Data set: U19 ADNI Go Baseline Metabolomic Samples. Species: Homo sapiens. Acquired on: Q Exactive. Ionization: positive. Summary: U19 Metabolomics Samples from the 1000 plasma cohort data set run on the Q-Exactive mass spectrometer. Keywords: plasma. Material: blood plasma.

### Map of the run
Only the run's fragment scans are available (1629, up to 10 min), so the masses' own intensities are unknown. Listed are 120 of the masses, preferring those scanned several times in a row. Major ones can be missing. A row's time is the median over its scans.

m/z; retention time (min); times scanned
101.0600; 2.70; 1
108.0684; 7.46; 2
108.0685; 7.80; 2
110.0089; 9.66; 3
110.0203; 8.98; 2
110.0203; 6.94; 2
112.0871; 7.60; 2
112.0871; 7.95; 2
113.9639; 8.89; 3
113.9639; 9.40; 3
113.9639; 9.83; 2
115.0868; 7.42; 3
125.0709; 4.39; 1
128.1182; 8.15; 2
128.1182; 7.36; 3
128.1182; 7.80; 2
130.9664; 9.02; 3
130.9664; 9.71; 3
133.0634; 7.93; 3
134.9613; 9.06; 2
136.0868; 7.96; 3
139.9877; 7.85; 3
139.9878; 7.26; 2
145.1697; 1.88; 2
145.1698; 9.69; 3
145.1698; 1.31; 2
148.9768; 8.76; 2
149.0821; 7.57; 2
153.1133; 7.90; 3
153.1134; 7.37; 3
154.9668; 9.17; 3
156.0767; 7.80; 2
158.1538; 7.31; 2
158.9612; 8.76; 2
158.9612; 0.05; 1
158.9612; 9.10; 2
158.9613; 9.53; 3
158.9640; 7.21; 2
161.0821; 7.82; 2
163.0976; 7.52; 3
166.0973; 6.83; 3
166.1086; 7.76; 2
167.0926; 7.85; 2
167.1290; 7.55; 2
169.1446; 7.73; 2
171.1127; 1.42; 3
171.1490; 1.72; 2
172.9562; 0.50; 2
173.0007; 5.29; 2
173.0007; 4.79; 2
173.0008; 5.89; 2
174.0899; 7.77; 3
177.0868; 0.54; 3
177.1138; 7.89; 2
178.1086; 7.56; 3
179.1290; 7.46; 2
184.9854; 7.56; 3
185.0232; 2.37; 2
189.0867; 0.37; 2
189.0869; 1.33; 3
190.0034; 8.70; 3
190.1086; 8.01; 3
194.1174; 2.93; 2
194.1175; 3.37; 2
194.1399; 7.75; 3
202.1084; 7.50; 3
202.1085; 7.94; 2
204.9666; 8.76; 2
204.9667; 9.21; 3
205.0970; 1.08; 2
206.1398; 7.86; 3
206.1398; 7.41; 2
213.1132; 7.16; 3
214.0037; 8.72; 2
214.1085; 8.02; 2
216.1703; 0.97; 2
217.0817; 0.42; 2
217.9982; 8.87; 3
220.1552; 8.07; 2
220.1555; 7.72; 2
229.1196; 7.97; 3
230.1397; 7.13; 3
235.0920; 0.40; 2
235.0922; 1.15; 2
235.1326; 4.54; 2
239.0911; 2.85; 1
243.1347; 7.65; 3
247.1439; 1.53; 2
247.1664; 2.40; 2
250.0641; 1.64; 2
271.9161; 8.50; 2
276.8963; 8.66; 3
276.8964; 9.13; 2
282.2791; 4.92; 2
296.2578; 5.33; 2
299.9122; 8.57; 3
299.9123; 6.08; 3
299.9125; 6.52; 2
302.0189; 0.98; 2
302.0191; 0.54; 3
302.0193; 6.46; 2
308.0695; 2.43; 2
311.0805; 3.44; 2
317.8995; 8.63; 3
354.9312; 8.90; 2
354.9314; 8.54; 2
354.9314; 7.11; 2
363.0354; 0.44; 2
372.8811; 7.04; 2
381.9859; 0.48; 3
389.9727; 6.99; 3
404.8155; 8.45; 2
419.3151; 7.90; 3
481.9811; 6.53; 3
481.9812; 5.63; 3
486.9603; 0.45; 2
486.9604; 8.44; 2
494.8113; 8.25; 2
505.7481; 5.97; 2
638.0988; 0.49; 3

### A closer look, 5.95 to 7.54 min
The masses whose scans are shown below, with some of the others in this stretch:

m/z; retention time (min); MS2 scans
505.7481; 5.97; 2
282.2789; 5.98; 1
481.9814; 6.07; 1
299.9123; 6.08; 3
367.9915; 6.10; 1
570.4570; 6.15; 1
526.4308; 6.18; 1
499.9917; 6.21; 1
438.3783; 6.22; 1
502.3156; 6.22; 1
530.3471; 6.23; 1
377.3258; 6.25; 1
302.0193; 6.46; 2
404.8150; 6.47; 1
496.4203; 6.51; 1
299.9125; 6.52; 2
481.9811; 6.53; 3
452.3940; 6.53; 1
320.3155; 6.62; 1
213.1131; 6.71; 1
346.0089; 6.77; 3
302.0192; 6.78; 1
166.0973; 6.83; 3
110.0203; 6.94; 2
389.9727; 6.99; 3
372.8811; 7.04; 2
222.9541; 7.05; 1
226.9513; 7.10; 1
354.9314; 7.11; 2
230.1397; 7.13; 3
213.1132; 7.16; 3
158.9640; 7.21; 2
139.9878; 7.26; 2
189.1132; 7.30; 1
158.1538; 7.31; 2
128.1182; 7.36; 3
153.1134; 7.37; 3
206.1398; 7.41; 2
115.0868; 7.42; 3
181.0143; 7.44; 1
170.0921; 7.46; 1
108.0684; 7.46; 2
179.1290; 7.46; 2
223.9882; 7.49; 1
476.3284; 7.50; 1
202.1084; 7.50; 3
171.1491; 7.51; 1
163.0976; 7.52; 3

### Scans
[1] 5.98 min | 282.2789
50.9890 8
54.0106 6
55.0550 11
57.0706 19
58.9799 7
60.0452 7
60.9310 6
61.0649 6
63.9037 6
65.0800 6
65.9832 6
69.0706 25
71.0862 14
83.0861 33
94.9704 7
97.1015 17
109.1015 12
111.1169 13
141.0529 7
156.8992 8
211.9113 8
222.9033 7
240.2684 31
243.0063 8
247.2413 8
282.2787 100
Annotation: Ion formula C18H36NO+; adduct and structure open.
Assigned peaks: m/z 55.0550 C4H7+; m/z 57.0706 C4H9+; m/z 60.0452 C2H6NO+; m/z 61.0649 C3H9O+; m/z 69.0706 C5H9+; m/z 71.0862 C5H11+; m/z 83.0861 C6H11+ (loss of C12H25NO); m/z 97.1015 C7H13+ (loss of C11H23NO); m/z 109.1015 C8H13+ (loss of C10H23NO); m/z 111.1169 C8H15+ (loss of C10H21NO); m/z 240.2684 C16H34N+ (loss of C2H2O); m/z 282.2787 precursor
Candidates, with the chance of each: N-[(E)-hexadec-2-enyl]acetamide, CCCCCCCCCCCCCC=CCNC(C)=O as [M+H]+ (0.44); N-[(2S,3R)-3-hydroxyhexadecan-2-yl]acetamide, CCCCCCCCCCCCCC(O)C(C)NC(C)=O as [M+H-H2O]+ (0.08); something else (0.48)

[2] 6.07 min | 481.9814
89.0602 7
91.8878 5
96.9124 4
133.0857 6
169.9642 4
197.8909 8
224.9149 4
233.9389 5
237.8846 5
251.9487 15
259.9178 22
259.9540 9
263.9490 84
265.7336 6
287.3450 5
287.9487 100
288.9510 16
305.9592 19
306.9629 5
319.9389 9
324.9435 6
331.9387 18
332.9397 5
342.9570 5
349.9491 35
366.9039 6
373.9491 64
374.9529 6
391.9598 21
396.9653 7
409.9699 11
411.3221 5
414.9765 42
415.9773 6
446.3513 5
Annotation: Reads as inorganic or metal-containing ion.

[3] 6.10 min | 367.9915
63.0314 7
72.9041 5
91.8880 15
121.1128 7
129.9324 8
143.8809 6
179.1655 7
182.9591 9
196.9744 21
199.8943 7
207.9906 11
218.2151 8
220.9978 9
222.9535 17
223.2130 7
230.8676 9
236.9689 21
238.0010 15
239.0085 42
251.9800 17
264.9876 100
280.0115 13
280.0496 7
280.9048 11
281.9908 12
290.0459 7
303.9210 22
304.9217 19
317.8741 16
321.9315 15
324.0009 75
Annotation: Likely iron adduct ion: FeC9H14NO11+.

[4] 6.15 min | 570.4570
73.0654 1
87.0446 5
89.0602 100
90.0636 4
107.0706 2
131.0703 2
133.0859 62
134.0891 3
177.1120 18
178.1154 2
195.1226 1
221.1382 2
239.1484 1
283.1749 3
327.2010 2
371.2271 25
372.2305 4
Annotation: C29H64NO9+; most likely C29H60O9 as [M+NH4]+. No structure assigned. Likely class: Organooxygen compounds.
Assigned peaks: m/z 87.0446 C4H7O2+; m/z 89.0602 C4H9O2+; m/z 133.0859 C6H13O3+; m/z 177.1120 C8H17O4+; m/z 371.2271 C16H35O9+ (loss of C13H29N)
Candidates for C29H60O9 [M+NH4]+, with the chance of each: CCCCCCCCCCCC(C)OCCOCCOCCOCCOCCOCCOCCOCCO (0.26); CCCCCCCCCCCCCOCCOCCOCCOCCOCCOCCOCCOCCO (0.14); CCCCCCCCCCC(CC)OCCOCCOCCOCCOCCOCCOCCOCCO (in silico) (0.04); CCCCCCC(CCCCCC)OCCOCCOCCOCCOCCOCCOCCOCCO (in silico) (0.03); something else (0.53)

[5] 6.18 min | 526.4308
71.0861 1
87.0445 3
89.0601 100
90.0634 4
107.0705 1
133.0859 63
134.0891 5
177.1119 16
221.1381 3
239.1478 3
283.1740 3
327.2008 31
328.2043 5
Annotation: C27H60NO8+; most likely C27H56O8 as [M+NH4]+. No structure assigned. Likely class: Organooxygen compounds.
Candidates for C27H56O8 [M+NH4]+, with the chance of each: CCCCCCCCCCCCCOCCOCCOCCOCCOCCOCCOCCO (0.19); CCCCCCCCCCCC(C)OCCOCCOCCOCCOCCOCCOCCO (in silico) (0.10); something else (0.71)

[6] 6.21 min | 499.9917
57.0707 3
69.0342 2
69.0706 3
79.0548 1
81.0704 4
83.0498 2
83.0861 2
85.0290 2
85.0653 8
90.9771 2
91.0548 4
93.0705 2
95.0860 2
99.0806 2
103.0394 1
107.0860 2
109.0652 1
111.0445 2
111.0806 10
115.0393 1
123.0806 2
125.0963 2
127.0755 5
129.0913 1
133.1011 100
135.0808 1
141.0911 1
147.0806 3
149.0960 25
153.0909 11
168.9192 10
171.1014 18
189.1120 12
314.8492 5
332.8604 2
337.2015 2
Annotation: Fragments with one fitting formula: 171.1014 C9H15O3+, 149.0960 C10H13O+, 133.1011 C10H13+, 127.0755 C7H11O2+, 111.0806 C7H11O+, 85.0653 C5H9O+. No confident formula. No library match.

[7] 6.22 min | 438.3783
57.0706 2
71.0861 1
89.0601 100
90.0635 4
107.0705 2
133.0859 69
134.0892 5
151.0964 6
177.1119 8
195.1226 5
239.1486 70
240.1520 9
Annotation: C23H52NO6+; most likely C23H48O6 as [M+NH4]+. No structure assigned. Likely class: Organooxygen compounds.
Assigned peaks: m/z 151.0964 C6H15O4+; m/z 195.1226 C8H19O5+; m/z 239.1486 C10H23O6+ (loss of C13H29N)
Candidates for C23H48O6 [M+NH4]+, with the chance of each: 2-[2-[2-[2-(2-tridecoxyethoxy)ethoxy]ethoxy]ethoxy]ethanol, CCCCCCCCCCCCCOCCOCCOCCOCCOCCO (0.13); CCCCCCCCCCCC(C)OCCOCCOCCOCCOCCO (in silico) (0.08); CCCCCCCC(CCCCC)OCCOCCOCCOCCOCCO (0.03); something else (0.76)

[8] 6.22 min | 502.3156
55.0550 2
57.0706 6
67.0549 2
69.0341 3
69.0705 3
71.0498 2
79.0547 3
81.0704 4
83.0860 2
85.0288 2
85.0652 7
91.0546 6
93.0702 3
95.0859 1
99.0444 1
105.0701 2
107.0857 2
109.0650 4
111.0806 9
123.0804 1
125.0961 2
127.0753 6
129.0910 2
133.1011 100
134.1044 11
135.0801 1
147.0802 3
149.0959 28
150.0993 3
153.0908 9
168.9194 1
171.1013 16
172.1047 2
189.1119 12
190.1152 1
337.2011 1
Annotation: Level 3: C29H40O6 | [M+NH4]+ | CCCc1ccc(C2OC(C(O)CO)C3OC(c4ccc(CCC)cc4)OC(CCC)C3O2)cc1 or isomer. Class: Benzenoids / Benzene and substituted derivatives.
Assigned peaks: m/z 79.0547 C6H7+; m/z 85.0652 C5H9O+; m/z 91.0546 C7H7+; m/z 105.0701 C8H9+; m/z 109.0650 C7H9O+; m/z 133.1011 C10H13+; m/z 147.0802 C10H11O+; m/z 149.0959 C10H13O+; m/z 153.0908 C9H13O2+; m/z 171.1013 C9H15O3+; m/z 189.1119 C9H17O4+

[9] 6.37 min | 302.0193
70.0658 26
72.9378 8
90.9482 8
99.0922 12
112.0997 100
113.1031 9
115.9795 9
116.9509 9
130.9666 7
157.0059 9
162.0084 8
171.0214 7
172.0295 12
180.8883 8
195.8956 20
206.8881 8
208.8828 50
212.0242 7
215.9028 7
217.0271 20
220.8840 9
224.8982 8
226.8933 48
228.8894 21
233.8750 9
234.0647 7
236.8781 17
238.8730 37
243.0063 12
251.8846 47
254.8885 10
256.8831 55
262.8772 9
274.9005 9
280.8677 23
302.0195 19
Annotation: Fragments with one fitting formula: 99.0922 C5H11N2+. No confident formula. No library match.

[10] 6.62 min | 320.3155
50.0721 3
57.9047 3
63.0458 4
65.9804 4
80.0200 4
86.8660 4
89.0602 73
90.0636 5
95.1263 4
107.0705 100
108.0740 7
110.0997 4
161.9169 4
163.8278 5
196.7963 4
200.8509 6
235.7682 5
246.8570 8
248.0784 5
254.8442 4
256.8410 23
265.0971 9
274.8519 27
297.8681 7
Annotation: Tentative composition C18H42NO3+. This ion alone may not settle the call.
Assigned peaks: m/z 107.0705 C4H11O3+

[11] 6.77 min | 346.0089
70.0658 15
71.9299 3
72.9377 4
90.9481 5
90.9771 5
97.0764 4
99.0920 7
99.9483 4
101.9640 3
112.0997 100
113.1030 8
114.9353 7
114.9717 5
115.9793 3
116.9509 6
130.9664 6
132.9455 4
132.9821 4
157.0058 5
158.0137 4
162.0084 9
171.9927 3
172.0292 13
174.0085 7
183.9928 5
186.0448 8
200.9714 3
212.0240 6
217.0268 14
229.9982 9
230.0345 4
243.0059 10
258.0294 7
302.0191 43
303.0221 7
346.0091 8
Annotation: Neutral losses: CO2 to 302.0191. Fragments with one fitting formula: 99.0920 C5H11N2+. No confident formula. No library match.

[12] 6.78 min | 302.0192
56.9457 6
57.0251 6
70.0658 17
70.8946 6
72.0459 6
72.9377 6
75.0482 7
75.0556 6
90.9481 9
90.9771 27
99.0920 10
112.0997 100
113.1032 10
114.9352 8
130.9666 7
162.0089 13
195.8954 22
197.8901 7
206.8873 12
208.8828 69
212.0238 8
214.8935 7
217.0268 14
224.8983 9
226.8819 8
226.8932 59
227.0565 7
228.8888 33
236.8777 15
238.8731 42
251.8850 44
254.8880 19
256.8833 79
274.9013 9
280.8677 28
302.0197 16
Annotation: Reads as inorganic or metal-containing ion.

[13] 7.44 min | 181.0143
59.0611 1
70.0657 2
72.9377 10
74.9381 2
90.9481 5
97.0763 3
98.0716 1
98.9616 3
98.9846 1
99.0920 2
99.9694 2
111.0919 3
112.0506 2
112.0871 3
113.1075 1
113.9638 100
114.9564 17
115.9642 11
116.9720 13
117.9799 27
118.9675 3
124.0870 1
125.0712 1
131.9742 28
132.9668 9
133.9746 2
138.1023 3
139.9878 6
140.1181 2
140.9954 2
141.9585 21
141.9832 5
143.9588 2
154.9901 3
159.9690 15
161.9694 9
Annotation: Reads as inorganic or metal-containing ion.

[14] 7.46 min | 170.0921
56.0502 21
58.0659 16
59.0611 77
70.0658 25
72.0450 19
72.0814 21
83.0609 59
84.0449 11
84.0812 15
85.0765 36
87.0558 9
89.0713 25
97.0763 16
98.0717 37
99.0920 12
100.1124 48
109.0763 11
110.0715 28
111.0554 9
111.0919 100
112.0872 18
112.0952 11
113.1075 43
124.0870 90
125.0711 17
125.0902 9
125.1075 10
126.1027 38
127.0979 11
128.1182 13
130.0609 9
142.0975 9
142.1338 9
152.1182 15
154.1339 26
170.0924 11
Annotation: C7H12N3O2+; most likely C7H11N3O2 as [M+H]+. No structure assigned.
Assigned peaks: m/z 56.0502 C3H6N+ (loss of C4H6N2O2); m/z 58.0659 C3H8N+ (loss of C4H4N2O2); m/z 59.0611 C2H7N2+ (loss of C5H5NO2); m/z 70.0658 C4H8N+ (loss of C3H4N2O2); m/z 72.0450 C3H6NO+ (loss of C4H6N2O); m/z 72.0814 C4H10N+ (loss of C3H2N2O2); m/z 83.0609 C4H7N2+ (loss of C3H5NO2); m/z 84.0449 C4H6NO+ (loss of C3H6N2O); m/z 84.0812 C5H10N+ (loss of C2H2N2O2); m/z 85.0765 C4H9N2+ (loss of C3H3NO2); m/z 87.0558 C3H7N2O+ (loss of C4H5NO); m/z 89.0713 C3H9N2O+ (loss of C4H3NO); m/z 97.0763 C5H9N2+ (loss of C2H3NO2); m/z 98.0717 C4H8N3+ (loss of C3H4O2); m/z 99.0920 C5H11N2+ (loss of C2HNO2); m/z 109.0763 C6H9N2+ (loss of CH3NO2); m/z 110.0715 C5H8N3+ (loss of C2H4O2); m/z 111.0554 C5H7N2O+ (loss of C2H5NO); m/z 111.0919 C6H11N2+ (loss of CHNO2); m/z 112.0872 C5H10N3+ (loss of C2H2O2); m/z 124.0870 C6H10N3+ (loss of CH2O2); m/z 125.0711 C6H9N2O+ (loss of CH3NO); m/z 126.1027 C6H12N3+ (loss of CO2); m/z 130.0609 C4H8N3O2+ (loss of C3H4); m/z 142.0975 C6H12N3O+ (loss of CO); m/z 170.0924 precursor
Candidates, with the chance of each: 1-Methyl-L-histidine, Cn1cnc(CC(N)C(=O)O)c1 as [M+H]+ (0.06); 3-methylhistidine, C[n+]1c[nH]cc1CC(N)C(=O)O as [M+H]+ (0.06); 2-(1H-imidazol-5-ylmethylamino)propanoic acid, CC(NCc1cnc[nH]1)C(=O)O as [M+H]+ (0.04); something else (0.84)

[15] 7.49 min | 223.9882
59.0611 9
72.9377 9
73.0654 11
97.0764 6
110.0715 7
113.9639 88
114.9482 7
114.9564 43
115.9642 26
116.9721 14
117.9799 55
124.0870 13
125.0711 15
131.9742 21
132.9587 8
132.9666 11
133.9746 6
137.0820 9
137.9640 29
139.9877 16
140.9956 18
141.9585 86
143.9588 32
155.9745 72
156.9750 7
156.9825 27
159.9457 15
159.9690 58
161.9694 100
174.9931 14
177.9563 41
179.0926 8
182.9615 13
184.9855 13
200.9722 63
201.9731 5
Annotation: Reads as inorganic or metal-containing ion.

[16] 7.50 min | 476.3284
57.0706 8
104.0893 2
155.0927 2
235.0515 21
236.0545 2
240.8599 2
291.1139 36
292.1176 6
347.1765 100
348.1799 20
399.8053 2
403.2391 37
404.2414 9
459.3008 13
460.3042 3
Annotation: Tentative composition C28H47NO3P+.

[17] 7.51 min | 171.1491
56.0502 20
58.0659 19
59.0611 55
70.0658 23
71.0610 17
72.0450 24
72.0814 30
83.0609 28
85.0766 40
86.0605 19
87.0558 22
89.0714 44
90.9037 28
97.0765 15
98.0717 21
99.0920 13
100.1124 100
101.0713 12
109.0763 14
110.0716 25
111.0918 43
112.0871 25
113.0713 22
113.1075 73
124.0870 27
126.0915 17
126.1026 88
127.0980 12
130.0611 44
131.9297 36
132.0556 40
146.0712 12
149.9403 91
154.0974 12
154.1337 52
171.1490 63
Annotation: Tentative composition C9H19N2O+.
Assigned peaks: m/z 56.0502 C3H6N+ (loss of C6H13NO); m/z 58.0659 C3H8N+ (loss of C6H11NO); m/z 59.0611 C2H7N2+ (loss of C7H12O); m/z 70.0658 C4H8N+ (loss of C5H11NO); m/z 71.0610 C3H7N2+ (loss of C6H12O); m/z 72.0450 C3H6NO+ (loss of C6H13N); m/z 72.0814 C4H10N+ (loss of C5H9NO); m/z 83.0609 C4H7N2+ (loss of C5H12O); m/z 85.0766 C4H9N2+ (loss of C5H10O); m/z 86.0605 C4H8NO+ (loss of C5H11N); m/z 87.0558 C3H7N2O+ (loss of C6H12); m/z 89.0714 C3H9N2O+ (loss of C6H10); m/z 97.0765 C5H9N2+ (loss of C4H10O); m/z 99.0920 C5H11N2+ (loss of C4H8O); m/z 100.1124 C6H14N+ (loss of C3H5NO); m/z 101.0713 C4H9N2O+ (loss of C5H10); m/z 109.0763 C6H9N2+; m/z 111.0918 C6H11N2+ (loss of C3H8O); m/z 113.0713 C5H9N2O+ (loss of C4H10); m/z 113.1075 C6H13N2+ (loss of C3H6O); m/z 126.0915 C7H12NO+ (loss of C2H7N); m/z 171.1490 precursor

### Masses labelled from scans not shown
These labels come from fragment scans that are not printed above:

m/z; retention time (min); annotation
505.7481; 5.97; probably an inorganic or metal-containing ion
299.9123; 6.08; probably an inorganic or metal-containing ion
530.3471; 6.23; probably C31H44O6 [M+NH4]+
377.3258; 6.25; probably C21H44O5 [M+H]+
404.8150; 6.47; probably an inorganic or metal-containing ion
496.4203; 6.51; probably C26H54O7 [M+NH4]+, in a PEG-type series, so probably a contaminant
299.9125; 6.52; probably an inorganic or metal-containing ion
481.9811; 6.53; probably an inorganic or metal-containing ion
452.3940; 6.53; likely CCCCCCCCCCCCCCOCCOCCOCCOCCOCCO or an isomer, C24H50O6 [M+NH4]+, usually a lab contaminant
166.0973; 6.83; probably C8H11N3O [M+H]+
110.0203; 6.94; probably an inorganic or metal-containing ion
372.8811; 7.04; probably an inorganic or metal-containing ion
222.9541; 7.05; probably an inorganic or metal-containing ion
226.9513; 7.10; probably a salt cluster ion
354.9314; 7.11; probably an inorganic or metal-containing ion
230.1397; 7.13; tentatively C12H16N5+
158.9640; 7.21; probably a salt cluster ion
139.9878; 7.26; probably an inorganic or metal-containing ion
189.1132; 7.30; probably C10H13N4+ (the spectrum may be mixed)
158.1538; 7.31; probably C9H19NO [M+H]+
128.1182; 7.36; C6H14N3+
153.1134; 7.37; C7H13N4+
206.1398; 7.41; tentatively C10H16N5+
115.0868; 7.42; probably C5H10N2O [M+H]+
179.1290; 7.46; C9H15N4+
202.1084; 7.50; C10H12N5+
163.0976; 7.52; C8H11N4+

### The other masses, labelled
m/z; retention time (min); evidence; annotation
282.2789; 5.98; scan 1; C18H36NO+
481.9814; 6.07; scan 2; probably an inorganic or metal-containing ion
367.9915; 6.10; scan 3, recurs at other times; probably an iron adduct ion (perhaps background, or a peak's tail)
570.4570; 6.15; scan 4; probably C29H60O9 [M+NH4]+
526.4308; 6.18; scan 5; probably C27H56O8 [M+NH4]+
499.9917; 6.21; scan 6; unassigned
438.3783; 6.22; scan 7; probably C23H48O6 [M+NH4]+
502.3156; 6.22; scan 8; tentatively CCCc1ccc(C2OC(C(O)CO)C3OC(c4ccc(CCC)cc4)OC(CCC)C3O2)cc1 or an isomer, C29H40O6 [M+NH4]+
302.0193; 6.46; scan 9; unassigned
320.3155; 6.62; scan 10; tentatively C18H42NO3+, in a PEG-type series, so probably a contaminant
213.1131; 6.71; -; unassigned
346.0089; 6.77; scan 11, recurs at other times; unassigned (perhaps background, or a peak's tail)
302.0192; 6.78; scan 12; probably an inorganic or metal-containing ion
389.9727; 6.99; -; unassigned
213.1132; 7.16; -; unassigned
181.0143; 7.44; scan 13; probably an inorganic or metal-containing ion
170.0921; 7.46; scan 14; probably C7H11N3O2 [M+H]+
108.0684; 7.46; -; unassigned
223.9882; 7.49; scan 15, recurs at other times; probably an inorganic or metal-containing ion (perhaps background, or a peak's tail)
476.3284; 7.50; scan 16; tentatively C28H47NO3P+
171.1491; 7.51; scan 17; tentatively C9H19N2O+